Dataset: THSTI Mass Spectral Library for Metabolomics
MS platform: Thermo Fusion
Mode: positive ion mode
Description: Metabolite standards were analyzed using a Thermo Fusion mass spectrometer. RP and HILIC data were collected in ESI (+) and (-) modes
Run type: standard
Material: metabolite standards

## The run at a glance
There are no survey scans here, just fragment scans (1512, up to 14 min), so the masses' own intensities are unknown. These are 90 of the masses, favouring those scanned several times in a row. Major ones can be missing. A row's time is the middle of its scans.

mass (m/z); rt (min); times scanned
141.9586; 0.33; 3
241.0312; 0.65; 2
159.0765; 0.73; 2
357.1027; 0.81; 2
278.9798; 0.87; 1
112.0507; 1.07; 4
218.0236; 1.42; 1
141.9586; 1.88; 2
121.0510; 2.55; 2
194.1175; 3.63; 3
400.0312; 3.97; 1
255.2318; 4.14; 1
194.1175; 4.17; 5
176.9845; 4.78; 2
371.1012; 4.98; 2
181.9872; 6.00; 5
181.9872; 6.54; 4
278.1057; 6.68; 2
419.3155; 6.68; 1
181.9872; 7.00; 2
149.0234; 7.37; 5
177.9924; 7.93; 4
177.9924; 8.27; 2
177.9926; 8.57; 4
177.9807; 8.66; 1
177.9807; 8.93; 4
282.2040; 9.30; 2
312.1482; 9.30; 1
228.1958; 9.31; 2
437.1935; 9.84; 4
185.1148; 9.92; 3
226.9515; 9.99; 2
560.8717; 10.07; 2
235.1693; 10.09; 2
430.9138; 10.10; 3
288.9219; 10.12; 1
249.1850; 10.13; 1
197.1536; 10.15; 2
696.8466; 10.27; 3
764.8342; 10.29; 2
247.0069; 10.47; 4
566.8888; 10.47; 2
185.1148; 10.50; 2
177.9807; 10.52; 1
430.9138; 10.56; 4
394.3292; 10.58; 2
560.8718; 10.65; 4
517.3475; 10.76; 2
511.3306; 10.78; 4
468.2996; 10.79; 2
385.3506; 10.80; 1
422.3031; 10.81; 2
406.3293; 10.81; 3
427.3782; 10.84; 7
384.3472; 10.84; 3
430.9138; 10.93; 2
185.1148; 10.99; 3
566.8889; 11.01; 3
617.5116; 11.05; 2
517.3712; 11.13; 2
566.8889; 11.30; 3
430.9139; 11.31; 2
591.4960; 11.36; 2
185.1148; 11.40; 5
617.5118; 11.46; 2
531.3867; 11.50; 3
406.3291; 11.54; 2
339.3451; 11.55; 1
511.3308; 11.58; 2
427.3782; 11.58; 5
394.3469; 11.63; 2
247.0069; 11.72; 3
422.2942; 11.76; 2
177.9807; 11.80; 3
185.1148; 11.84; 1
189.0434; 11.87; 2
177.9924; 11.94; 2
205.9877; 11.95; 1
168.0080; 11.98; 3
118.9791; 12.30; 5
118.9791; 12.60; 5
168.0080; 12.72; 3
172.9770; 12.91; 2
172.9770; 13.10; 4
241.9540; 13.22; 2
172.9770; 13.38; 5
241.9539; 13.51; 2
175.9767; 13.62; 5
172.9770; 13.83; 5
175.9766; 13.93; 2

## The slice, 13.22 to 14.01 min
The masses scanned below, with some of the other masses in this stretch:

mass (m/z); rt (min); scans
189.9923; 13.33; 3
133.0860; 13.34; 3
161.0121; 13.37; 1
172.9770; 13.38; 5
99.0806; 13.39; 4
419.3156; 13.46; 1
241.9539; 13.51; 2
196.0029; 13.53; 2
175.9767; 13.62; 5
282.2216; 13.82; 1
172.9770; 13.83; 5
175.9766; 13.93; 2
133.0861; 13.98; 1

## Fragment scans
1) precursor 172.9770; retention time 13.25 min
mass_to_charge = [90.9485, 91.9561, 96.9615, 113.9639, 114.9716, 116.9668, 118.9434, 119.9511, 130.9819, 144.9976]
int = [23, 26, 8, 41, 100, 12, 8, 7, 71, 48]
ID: Reads as inorganic or metal-containing ion. (p = 0.80)

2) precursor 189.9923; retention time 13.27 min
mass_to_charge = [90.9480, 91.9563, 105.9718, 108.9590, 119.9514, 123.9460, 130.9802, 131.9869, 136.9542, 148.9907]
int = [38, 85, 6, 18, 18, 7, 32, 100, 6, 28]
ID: Reads as inorganic or metal-containing ion. (p = 0.80)

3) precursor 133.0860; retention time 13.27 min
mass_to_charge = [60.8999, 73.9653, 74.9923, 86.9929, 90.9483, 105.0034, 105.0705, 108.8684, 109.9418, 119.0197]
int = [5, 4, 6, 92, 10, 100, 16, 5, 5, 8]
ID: Best ion formula, uncertain: C6H13O3+. Much of the strong signal is not assigned to this ion.

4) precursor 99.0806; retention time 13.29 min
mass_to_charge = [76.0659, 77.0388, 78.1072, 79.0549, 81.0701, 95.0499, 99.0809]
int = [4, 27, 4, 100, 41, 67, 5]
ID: Ion C6H11O+, likely [M+H]+ of C6H10O; structure open.

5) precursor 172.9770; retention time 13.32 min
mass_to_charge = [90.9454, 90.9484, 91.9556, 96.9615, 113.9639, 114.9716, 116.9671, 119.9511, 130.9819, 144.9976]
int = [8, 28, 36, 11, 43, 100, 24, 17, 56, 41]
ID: Reads as inorganic or metal-containing ion. (p = 0.80)

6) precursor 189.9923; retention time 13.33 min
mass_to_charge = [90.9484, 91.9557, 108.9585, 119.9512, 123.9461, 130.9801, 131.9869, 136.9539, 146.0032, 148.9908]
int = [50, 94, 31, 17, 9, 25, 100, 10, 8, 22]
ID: Reads as inorganic or metal-containing ion. (p = 0.80)

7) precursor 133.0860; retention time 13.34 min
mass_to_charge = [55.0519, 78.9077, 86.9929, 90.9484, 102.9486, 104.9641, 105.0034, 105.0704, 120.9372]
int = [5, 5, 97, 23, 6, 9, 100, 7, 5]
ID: Best ion formula, uncertain: C6H13O3+. Much of the strong signal is not assigned to this ion.

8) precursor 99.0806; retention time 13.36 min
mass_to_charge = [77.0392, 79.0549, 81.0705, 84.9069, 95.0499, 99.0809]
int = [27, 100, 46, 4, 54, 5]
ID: Ion C6H11O+, likely [M+H]+ of C6H10O; structure open.

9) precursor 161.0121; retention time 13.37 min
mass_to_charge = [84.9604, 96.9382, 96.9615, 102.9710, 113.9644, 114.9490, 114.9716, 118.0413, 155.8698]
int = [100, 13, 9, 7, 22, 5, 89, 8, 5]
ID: Reads as inorganic or metal-containing ion. (p = 0.80)

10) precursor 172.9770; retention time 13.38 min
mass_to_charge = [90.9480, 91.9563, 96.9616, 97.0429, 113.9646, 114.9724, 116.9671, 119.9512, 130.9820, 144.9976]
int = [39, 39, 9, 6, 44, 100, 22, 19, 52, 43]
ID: Reads as inorganic or metal-containing ion. (p = 0.80)

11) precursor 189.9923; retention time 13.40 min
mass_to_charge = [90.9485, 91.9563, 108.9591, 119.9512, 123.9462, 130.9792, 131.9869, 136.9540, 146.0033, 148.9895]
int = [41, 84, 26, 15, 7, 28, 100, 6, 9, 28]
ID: Reads as inorganic or metal-containing ion. (p = 0.80)

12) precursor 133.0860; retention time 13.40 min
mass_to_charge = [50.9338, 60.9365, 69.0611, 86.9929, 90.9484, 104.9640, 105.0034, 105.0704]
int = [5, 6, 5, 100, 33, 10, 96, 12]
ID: Best ion formula, uncertain: C6H13O3+. Much of the strong signal is not assigned to this ion.

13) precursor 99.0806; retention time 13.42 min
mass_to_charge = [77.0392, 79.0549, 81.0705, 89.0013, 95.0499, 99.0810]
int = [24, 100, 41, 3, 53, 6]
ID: Ion C6H11O+, likely [M+H]+ of C6H10O; structure open.

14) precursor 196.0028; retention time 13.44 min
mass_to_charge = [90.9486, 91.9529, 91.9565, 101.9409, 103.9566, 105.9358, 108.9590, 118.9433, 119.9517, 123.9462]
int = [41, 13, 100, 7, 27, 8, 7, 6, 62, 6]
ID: Reads as inorganic or metal-containing ion. (p = 0.80)

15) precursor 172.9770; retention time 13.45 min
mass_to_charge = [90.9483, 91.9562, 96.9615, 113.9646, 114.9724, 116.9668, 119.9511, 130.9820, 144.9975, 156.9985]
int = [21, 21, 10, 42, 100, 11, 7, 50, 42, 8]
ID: Reads as inorganic or metal-containing ion. (p = 0.80)

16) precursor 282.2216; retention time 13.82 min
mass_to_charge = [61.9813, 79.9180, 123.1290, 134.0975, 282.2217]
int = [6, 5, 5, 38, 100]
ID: Composition C20H28N+; not identified further. This scan alone may not settle the call.

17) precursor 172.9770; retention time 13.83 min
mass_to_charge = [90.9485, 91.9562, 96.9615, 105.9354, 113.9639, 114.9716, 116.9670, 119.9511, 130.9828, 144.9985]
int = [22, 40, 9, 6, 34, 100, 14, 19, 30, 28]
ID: Reads as inorganic or metal-containing ion. (p = 0.80)

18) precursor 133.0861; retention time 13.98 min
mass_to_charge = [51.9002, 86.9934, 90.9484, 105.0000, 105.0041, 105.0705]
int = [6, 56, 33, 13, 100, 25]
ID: Ion C6H13O3+, likely [M+H]+ of C6H12O3; structure open. Much of the strong signal is not assigned to this ion.

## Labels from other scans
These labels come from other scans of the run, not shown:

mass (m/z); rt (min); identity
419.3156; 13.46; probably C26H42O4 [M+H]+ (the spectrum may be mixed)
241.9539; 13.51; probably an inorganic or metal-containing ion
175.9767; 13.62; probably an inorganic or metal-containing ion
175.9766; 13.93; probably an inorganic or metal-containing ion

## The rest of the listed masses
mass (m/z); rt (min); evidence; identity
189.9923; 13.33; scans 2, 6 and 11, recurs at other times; probably an inorganic or metal-containing ion (perhaps background, or a peak's tail)
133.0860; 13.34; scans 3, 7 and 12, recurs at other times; tentatively C6H13O3+ (the spectrum may be mixed) (perhaps background, or a peak's tail)
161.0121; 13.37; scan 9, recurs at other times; probably an inorganic or metal-containing ion (perhaps background, or a peak's tail)
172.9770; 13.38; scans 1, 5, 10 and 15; probably an inorganic or metal-containing ion
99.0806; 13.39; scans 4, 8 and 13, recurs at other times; probably C6H10O [M+H]+ (perhaps background, or a peak's tail)
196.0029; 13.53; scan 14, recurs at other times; probably an inorganic or metal-containing ion (perhaps background, or a peak's tail)
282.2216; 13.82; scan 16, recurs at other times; probably C20H28N+ (perhaps background, or a peak's tail)
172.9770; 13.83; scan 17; probably an inorganic or metal-containing ion
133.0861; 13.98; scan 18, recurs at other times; probably C6H12O3 [M+H]+ (the spectrum may be mixed) (perhaps background, or a peak's tail)